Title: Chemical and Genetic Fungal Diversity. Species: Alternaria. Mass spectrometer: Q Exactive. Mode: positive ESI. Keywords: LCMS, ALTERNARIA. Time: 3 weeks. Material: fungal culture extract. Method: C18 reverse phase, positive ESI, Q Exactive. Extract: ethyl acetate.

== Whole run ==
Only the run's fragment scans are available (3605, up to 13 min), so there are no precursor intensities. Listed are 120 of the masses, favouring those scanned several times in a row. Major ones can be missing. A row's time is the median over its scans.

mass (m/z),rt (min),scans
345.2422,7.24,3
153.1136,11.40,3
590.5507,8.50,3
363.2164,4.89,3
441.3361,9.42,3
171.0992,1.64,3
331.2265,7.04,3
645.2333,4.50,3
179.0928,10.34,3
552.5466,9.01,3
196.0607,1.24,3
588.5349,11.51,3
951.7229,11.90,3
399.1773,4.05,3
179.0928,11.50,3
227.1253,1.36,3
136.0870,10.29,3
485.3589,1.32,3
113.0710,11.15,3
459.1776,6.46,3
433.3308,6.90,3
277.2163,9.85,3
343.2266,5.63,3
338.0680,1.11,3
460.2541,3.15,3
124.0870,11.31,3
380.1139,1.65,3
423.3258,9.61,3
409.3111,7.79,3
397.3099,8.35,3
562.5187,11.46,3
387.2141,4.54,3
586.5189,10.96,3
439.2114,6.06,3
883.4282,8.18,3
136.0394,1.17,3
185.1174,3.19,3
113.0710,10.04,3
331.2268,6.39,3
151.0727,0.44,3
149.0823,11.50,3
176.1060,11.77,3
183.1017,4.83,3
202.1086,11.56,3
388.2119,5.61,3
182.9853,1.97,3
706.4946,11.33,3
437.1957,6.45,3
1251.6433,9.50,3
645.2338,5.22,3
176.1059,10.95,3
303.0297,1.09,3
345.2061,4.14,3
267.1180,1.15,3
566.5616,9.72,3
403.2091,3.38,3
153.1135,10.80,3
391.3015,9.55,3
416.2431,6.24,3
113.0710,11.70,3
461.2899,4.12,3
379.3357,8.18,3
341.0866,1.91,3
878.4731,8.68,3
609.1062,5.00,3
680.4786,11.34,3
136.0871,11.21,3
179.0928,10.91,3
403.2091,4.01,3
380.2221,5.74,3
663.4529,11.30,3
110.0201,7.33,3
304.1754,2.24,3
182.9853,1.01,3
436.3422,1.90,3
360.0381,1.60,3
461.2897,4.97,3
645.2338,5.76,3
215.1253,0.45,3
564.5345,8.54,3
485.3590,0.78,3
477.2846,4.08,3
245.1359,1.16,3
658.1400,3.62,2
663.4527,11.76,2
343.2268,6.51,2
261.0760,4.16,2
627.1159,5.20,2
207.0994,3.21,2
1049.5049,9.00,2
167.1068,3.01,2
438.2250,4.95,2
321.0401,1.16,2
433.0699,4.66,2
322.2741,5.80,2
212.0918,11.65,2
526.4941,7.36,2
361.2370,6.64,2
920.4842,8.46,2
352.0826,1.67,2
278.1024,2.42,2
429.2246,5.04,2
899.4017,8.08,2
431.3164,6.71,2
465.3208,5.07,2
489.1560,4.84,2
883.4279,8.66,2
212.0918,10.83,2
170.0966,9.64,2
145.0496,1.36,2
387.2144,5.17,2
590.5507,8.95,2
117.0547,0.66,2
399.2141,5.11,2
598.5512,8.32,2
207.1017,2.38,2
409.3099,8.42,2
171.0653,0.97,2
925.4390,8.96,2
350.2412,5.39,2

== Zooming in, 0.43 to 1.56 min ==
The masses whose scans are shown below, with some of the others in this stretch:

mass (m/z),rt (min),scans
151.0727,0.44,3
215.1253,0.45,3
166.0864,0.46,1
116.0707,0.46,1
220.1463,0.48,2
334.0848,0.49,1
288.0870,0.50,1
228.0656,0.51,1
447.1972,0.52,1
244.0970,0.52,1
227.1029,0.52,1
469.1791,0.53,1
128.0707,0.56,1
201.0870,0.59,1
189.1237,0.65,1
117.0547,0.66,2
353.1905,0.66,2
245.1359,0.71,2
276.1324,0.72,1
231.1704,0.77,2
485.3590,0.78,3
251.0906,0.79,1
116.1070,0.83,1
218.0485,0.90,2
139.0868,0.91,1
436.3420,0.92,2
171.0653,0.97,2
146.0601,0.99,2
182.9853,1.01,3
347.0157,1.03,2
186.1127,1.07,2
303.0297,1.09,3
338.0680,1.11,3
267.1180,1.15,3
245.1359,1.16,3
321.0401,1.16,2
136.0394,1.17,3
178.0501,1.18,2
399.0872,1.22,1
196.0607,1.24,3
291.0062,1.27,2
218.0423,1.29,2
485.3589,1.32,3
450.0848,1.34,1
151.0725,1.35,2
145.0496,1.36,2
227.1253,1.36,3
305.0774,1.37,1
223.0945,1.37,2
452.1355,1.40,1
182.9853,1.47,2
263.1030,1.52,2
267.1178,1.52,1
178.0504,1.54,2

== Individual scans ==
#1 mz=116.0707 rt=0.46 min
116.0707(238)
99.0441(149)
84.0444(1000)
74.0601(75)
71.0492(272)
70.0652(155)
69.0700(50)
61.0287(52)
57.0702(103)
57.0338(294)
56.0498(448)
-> Ion formula C5H10NO2+; adduct and structure open. Estimated probability 1.00.
Peak formulas, by exact mass: 116.0707 precursor; 99.0441 C5H7O2+ loss of NH3; 84.0444 C4H6NO+ loss of CH4O; 74.0601 C3H8NO+ loss of C2H2O; 71.0492 C4H7O+ loss of CH3NO; 70.0652 C4H8N+ loss of CH2O2; 61.0287 C2H5O2+ loss of C3H5N; 57.0702 C4H9+ loss of CHNO2; 57.0338 C3H5O+ loss of C2H5NO; 56.0498 C3H6N+ loss of C2H4O2

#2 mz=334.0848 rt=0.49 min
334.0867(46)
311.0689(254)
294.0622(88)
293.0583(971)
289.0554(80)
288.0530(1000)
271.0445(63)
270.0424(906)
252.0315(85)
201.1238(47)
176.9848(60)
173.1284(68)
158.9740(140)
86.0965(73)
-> By mass alone: 86.0965 C5H12N+.

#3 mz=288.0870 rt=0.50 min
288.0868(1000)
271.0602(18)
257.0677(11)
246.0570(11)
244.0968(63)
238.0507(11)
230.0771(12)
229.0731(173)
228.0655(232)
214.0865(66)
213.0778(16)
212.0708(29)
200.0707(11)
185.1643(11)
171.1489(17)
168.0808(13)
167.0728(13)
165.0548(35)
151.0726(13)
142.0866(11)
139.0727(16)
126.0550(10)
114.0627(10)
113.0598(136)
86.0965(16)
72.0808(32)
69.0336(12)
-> Likely formula C15H13NO5 ([M+H]+, ion C15H14NO5+). Estimated probability 0.77.
Peak formulas, by exact mass: 288.0868 precursor; 271.0602 C15H11O5+ loss of NH3; 244.0968 C14H14NO3+ loss of CO2; 238.0507 C14H8NO3+; 229.0731 C13H11NO3+•; 228.0655 C13H10NO3+ loss of C2H4O2; 214.0865 C13H12NO2+ loss of C2H2O3; 212.0708 C13H10NO2+ loss of C2H4O3; 200.0707 C12H10NO2+ loss of C3H4O3; 168.0808 C12H10N+; 165.0548 C9H9O3+; 126.0550 C6H8NO2+; 113.0598 C6H9O2+; 69.0336 C4H5O+

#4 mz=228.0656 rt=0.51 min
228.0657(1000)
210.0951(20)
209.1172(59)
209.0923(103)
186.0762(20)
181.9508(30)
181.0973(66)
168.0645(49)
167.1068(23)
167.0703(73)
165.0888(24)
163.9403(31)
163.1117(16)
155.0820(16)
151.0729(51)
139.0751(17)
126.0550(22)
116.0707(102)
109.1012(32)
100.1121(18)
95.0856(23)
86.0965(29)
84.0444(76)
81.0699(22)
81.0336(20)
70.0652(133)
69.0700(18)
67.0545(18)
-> By mass alone: 155.0820 C7H11N2O2+, 81.0336 C5H5O+, 70.0652 C4H8N+.

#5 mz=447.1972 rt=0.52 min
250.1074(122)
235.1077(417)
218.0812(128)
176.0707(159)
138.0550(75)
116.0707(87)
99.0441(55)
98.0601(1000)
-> Likely formula C19H30N2O10 ([M+H]+, ion C19H31N2O10+). Estimated probability 0.86.
Peak formulas, by exact mass: 250.1074 C13H16NO4+; 235.1077 C12H15N2O3+; 218.0812 C12H12NO3+; 176.0707 C10H10NO2+; 138.0550 C7H8NO2+; 116.0707 C5H10NO2+; 99.0441 C5H7O2+; 98.0601 C5H8NO+

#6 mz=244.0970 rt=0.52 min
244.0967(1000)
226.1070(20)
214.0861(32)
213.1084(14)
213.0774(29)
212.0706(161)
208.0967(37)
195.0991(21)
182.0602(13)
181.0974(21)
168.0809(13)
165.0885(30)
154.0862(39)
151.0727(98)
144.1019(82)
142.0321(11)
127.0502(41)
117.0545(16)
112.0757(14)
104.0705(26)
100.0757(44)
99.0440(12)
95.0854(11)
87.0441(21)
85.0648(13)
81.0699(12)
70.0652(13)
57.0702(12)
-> Ion formula probably C14H14NO3+. A better scan would help confirm this.

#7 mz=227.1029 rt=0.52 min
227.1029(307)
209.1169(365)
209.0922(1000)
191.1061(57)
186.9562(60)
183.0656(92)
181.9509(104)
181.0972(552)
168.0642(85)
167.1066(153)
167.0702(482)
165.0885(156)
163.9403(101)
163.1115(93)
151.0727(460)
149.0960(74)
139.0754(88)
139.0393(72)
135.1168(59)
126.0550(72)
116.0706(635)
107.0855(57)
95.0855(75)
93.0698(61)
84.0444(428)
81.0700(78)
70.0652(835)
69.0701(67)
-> Likely formula C10H14N2O4 ([M+H]+, ion C10H15N2O4+). Estimated probability 0.90. Likely class: Carboxylic acids and derivatives.
Peak formulas, by exact mass: 227.1029 precursor; 209.0922 C10H13N2O3+ loss of H2O; 183.0656 C9H11O4+ loss of CH4N2; 181.0972 C9H13N2O2+ loss of CH2O2; 167.0702 C9H11O3+ loss of CH4N2O; 139.0754 C8H11O2+ loss of C2H4N2O2; 139.0393 C7H7O3+ loss of C3H8N2O; 126.0550 C6H8NO2+; 116.0706 C5H10NO2+; 107.0855 C8H11+; 95.0855 C7H11+; 93.0698 C7H9+; 84.0444 C4H6NO+; 81.0700 C6H9+; 70.0652 C4H8N+; 69.0701 C5H9+
Ranked candidates for C10H14N2O4 [M+H]+: PyroGlu-Pro, O=C1CCC(C(=O)N2CCCC2C(=O)O)N1 0.10; Cyclo(Pro-Glu), O=C(O)CCC1NC(=O)C2CCCN2C1=O 0.04; other 0.86

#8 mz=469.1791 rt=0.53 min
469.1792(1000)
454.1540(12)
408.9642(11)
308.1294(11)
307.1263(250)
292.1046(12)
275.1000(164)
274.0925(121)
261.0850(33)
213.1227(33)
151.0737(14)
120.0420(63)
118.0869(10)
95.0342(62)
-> Comes out with scan 5, and together they fit one molecule, C19H30N2O10, as [M+H]+ there and [M+Na]+ here. So this ion is probably C19H30N2NaO10+.
Peak formulas, by exact mass: 469.1792 precursor; 307.1263 C13H20N2NaO5+; 275.1000 C12H16N2NaO4+; 274.0925 C11H16NO7+; 261.0850 C11H14N2NaO4+; 213.1227 C10H17N2O3+; 151.0737 C7H12NaO2+; 120.0420 C5H7NNaO+; 118.0869 C5H12NO2+; 95.0342 C2H7O4+

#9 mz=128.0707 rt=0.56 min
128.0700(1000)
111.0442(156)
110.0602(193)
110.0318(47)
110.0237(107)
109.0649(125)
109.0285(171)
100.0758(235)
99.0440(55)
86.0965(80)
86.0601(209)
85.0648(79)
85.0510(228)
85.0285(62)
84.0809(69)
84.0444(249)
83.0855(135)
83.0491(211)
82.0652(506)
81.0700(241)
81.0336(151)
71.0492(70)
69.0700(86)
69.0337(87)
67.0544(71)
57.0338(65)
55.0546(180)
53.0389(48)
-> Ion formula C6H10NO2+; adduct and structure open. Estimated probability 1.00.
Peak formulas, by exact mass: 128.0700 precursor; 111.0442 C6H7O2+ loss of NH3; 110.0602 C6H8NO+ loss of H2O; 100.0758 C5H10NO+ loss of CO; 99.0440 C5H7O2+ loss of CH3N; 86.0601 C4H8NO+ loss of C2H2O; 85.0648 C5H9O+ loss of HNCO; 85.0285 C4H5O2+ loss of C2H5N; 84.0809 C5H10N+ loss of CO2; 84.0444 C4H6NO+ loss of C2H4O; 83.0491 C5H7O+ loss of CH3NO; 82.0652 C5H8N+ loss of CH2O2; 81.0336 C5H5O+ loss of CH5NO; 71.0492 C4H7O+ loss of C2H3NO; 69.0700 C5H9+ loss of CHNO2; 69.0337 C4H5O+ loss of C2H5NO; 67.0544 C5H7+ loss of CH3NO2; 57.0338 C3H5O+ loss of C3H5NO; 55.0546 C4H7+ loss of C2H3NO2; 53.0389 C4H5+ loss of C2H5NO2

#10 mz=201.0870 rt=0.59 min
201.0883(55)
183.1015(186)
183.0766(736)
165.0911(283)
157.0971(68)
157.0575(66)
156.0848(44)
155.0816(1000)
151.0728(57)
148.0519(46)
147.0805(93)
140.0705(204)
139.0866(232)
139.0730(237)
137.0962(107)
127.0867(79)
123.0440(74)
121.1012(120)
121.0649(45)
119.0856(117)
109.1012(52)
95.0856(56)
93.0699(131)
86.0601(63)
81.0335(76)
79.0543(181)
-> Likely formula C8H12N2O4 ([M+H]+, ion C8H13N2O4+). Estimated probability 0.76.
Peak formulas, by exact mass: 201.0883 precursor; 183.0766 C8H11N2O3+ loss of H2O; 157.0971 C7H13N2O2+ loss of CO2; 155.0816 C7H11N2O2+ loss of CH2O2; 140.0705 C7H10NO2+ loss of CH3NO2; 139.0866 C7H11N2O+ loss of CH2O3; 127.0867 C6H11N2O+ loss of C2H2O3; 123.0440 C7H7O2+ loss of CH6N2O2; 95.0856 C7H11+; 93.0699 C7H9+; 86.0601 C4H8NO+; 81.0335 C5H5O+; 79.0543 C6H7+

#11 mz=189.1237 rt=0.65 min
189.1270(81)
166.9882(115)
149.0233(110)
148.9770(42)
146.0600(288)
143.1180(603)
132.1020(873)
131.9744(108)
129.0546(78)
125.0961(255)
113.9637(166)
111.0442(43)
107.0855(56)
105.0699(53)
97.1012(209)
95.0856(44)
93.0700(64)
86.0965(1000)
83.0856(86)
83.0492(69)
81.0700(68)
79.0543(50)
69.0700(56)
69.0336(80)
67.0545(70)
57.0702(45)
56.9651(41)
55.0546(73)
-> Likely Gly-Leu, CC(C)CC(NC(=O)CN)C(=O)O or a close isomer (C8H16N2O3, [M+H]+). Estimated probability 0.72. Likely class: Carboxylic acids and derivatives.
Peak formulas, by exact mass: 143.1180 C7H15N2O+ loss of CH2O2; 132.1020 C6H14NO2+ loss of C2H3NO; 129.0546 C6H9O3+ loss of C2H8N2; 111.0442 C6H7O2+; 97.1012 C7H13+ loss of CH4N2O3; 95.0856 C7H11+ loss of CH6N2O3; 93.0700 C7H9+; 86.0965 C5H12N+; 83.0856 C6H11+; 83.0492 C5H7O+; 81.0700 C6H9+; 79.0543 C6H7+; 69.0700 C5H9+; 69.0336 C4H5O+; 67.0545 C5H7+; 57.0702 C4H9+; 55.0546 C4H7+

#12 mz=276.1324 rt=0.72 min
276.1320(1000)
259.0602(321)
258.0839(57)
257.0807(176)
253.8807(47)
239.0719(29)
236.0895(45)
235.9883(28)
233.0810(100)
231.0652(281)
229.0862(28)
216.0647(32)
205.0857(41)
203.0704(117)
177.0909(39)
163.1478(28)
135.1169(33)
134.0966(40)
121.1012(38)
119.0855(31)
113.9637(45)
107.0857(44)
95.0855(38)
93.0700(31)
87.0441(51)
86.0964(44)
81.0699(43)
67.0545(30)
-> By mass alone: 135.1169 C10H15+, 134.0966 C9H12N+, 121.1012 C9H13+, 119.0855 C9H11+, 107.0857 C8H11+, 95.0855 C7H11+, 93.0700 C7H9+, 87.0441 C4H7O2+, 86.0964 C5H12N+, 81.0699 C6H9+, 67.0545 C5H7+.

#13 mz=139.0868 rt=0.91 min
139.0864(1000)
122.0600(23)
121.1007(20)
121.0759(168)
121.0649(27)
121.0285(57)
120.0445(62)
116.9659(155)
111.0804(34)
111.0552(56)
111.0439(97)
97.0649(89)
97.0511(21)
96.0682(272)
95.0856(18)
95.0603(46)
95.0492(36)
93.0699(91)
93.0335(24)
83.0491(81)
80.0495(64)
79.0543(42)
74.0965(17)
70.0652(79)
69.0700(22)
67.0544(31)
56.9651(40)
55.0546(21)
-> Ion formula C7H11N2O+; adduct and structure open. Estimated probability 0.93.
Peak formulas, by exact mass: 139.0864 precursor; 122.0600 C7H8NO+ loss of NH3; 121.0759 C7H9N2+ loss of H2O; 111.0552 C5H7N2O+ loss of C2H4; 97.0649 C6H9O+ loss of CH2N2; 95.0603 C5H7N2+ loss of C2H4O; 95.0492 C6H7O+ loss of CH4N2; 93.0335 C6H5O+ loss of CH6N2; 83.0491 C5H7O+ loss of C2H4N2; 80.0495 C5H6N+ loss of C2H5NO; 79.0543 C6H7+ loss of CH4N2O; 70.0652 C4H8N+ loss of C3H3NO; 69.0700 C5H9+ loss of C2H2N2O; 67.0544 C5H7+ loss of C2H4N2O; 55.0546 C4H7+ loss of C3H4N2O

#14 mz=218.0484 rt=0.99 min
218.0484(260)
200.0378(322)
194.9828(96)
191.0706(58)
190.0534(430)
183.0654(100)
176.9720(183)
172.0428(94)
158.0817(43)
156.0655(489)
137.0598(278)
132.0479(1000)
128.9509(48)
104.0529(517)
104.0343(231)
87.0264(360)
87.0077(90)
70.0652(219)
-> Ion formula probably C8H12NO4S+. Estimated probability 0.78.
Peak formulas, by exact mass: 218.0484 precursor; 200.0378 C8H10NO3S+ loss of H2O; 190.0534 C7H12NO3S+ loss of CO; 172.0428 C7H10NO2S+ loss of CH2O2; 158.0817 C7H12NO3+ loss of COS; 156.0655 C7H10NO3+ loss of CH2OS; 137.0598 C8H9O2+ loss of H3NO2S; 132.0479 C5H10NOS+ loss of C3H2O3; 104.0529 C4H10NS+; 104.0343 C3H6NO3+; 87.0264 C4H7S+; 87.0077 C3H3O3+; 70.0652 C4H8N+

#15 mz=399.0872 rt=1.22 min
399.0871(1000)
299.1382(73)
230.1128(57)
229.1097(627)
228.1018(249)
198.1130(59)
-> Ranked ion formulas (unconfirmed): C18H21Cl2N2O4+ 0.48.

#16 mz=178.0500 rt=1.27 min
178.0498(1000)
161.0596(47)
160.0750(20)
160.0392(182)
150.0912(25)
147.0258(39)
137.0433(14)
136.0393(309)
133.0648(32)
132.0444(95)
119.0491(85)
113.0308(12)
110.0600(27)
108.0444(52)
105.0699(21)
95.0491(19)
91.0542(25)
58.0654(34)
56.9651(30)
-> Ion formula C9H8NO3+; adduct and structure open. Estimated probability 1.00.
Peak formulas, by exact mass: 178.0498 precursor; 160.0392 C9H6NO2+ loss of H2O; 136.0393 C7H6NO2+ loss of C2H2O; 132.0444 C8H6NO+ loss of CH2O2; 119.0491 C8H7O+ loss of CHNO2; 108.0444 C6H6NO+ loss of C3H2O2; 95.0491 C6H7O+ loss of C3HNO2; 91.0542 C7H7+ loss of C2HNO3

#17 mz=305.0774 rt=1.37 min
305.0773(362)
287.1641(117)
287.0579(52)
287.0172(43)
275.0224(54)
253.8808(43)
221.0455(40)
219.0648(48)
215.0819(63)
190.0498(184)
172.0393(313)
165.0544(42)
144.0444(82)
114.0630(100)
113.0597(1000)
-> Likely formula C14H12N2O6 ([M+H]+, ion C14H13N2O6+). Estimated probability 0.81.
Peak formulas, by exact mass: 305.0773 precursor; 219.0648 C12H11O4+ loss of C2H2N2O2; 215.0819 C12H11N2O2+ loss of C2H2O4; 190.0498 C10H8NO3+; 172.0393 C10H6NO2+; 165.0544 C9H9O3+; 144.0444 C9H6NO+; 113.0597 C6H9O2+

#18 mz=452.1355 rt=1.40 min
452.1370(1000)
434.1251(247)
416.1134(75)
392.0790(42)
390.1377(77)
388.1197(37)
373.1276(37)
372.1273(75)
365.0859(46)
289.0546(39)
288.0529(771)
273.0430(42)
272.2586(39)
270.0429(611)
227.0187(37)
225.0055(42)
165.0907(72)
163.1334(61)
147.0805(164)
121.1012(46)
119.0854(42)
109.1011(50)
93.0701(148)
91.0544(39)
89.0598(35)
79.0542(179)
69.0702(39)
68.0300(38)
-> Neutral losses: H2O to 434.1251. By mass alone: 163.1334 C8H19O3+, 121.1012 C9H13+, 119.0854 C9H11+, 109.1011 C8H13+, 93.0701 C7H9+, 91.0544 C7H7+, 79.0542 C6H7+, 69.0702 C5H9+.

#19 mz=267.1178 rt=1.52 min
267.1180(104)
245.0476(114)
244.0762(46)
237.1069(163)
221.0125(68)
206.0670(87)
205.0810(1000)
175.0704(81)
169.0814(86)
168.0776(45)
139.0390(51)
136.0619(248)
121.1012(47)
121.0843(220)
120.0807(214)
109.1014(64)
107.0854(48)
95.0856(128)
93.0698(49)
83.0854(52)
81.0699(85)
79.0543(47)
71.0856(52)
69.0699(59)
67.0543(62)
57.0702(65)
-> Likely formula C8H16N6O3 ([M+Na]+, ion C8H16N6NaO3+). A better scan would help confirm this. Estimated probability 0.73.
Peak formulas, by exact mass: 267.1180 precursor; 237.1069 C7H14N6NaO2+ loss of CH2O; 205.0810 C6H10N6NaO+ loss of C2H6O2; 168.0776 C7H10N3O2+ loss of CH6N3NaO; 136.0619 C5H6N5+; 57.0702 C4H9+
Ranked candidates for C8H16N6O3 [M+Na]+: COCN(COC)c1nc(N)nc(NCO)n1 0.34; COCNc1nc(NCO)nc(NCOC)n1 0.07; COCNc1nc(N)nc(N(CO)COC)n1 0.04; other 0.55

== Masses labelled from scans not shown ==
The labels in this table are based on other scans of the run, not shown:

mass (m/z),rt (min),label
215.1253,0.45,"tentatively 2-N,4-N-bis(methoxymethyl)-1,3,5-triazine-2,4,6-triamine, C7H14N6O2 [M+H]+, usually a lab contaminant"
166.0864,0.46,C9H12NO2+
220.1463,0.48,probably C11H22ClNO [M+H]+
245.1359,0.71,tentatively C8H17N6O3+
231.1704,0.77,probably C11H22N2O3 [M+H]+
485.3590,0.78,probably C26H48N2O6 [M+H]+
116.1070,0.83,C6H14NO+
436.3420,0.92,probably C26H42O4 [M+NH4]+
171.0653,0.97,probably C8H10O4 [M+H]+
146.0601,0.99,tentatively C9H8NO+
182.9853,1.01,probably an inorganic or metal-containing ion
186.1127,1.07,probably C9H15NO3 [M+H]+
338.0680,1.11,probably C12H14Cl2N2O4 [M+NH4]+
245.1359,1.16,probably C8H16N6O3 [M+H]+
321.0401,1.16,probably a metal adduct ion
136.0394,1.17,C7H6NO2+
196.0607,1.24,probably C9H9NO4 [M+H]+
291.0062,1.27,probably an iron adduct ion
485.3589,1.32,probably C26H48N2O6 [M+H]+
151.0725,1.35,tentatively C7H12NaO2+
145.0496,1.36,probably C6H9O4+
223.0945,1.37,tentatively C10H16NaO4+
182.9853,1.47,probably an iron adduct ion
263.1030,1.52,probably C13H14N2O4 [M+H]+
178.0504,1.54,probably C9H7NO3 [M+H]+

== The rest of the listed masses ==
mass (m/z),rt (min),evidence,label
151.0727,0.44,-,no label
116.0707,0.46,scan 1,C5H10NO2+
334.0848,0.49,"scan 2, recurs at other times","no label (perhaps background, or a peak's tail)"
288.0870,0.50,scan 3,probably C15H13NO5 [M+H]+
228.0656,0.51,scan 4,no label
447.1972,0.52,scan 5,probably C19H30N2O10 [M+H]+
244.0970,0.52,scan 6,tentatively C14H14NO3+
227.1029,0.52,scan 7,probably C10H14N2O4 [M+H]+
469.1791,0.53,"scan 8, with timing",probably [M+Na]+ of the molecule that gives 447.1972 (C19H30N2O10)
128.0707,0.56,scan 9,C6H10NO2+
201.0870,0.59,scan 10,probably C8H12N2O4 [M+H]+
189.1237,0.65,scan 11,"likely Gly-Leu or an isomer, C8H16N2O3 [M+H]+"
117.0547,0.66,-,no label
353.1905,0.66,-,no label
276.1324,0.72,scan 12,no label
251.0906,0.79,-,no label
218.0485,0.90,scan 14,tentatively C8H12NO4S+
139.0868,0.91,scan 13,C7H11N2O+
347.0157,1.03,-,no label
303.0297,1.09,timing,probably [M+H-H2O]+ of the molecule that gives 338.0680 (C12H14Cl2N2O4)
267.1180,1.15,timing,probably [M+Na]+ of the molecule that gives 245.1359 (C8H16N6O3)
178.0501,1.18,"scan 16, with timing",probably [M+H-H2O]+ of the molecule that gives 196.0607 (C9H9NO4)
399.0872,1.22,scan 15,no label
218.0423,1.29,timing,probably [M+Na]+ of the molecule that gives 196.0607 (C9H9NO4)
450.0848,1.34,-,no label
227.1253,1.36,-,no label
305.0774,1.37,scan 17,probably C14H12N2O6 [M+H]+
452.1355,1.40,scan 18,no label
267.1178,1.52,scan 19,probably C8H16N6O3 [M+Na]+

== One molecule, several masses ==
- At 0.52 min, 2 masses probably come from one molecule, C19H30N2O10: 447.1972 [M+H]+ and 469.1791 [M+Na]+.
- At 1.11 min, 2 masses probably come from one molecule, C12H14Cl2N2O4: 338.0680 [M+NH4]+ and 303.0297 [M+H-H2O]+.
- At 1.16 min, 2 masses probably come from one molecule, C8H16N6O3: 245.1359 [M+H]+ and 267.1180 [M+Na]+.
- At 1.24 min, 3 masses probably come from one molecule, C9H9NO4: 196.0607 [M+H]+, 218.0423 [M+Na]+ and 178.0501 [M+H-H2O]+.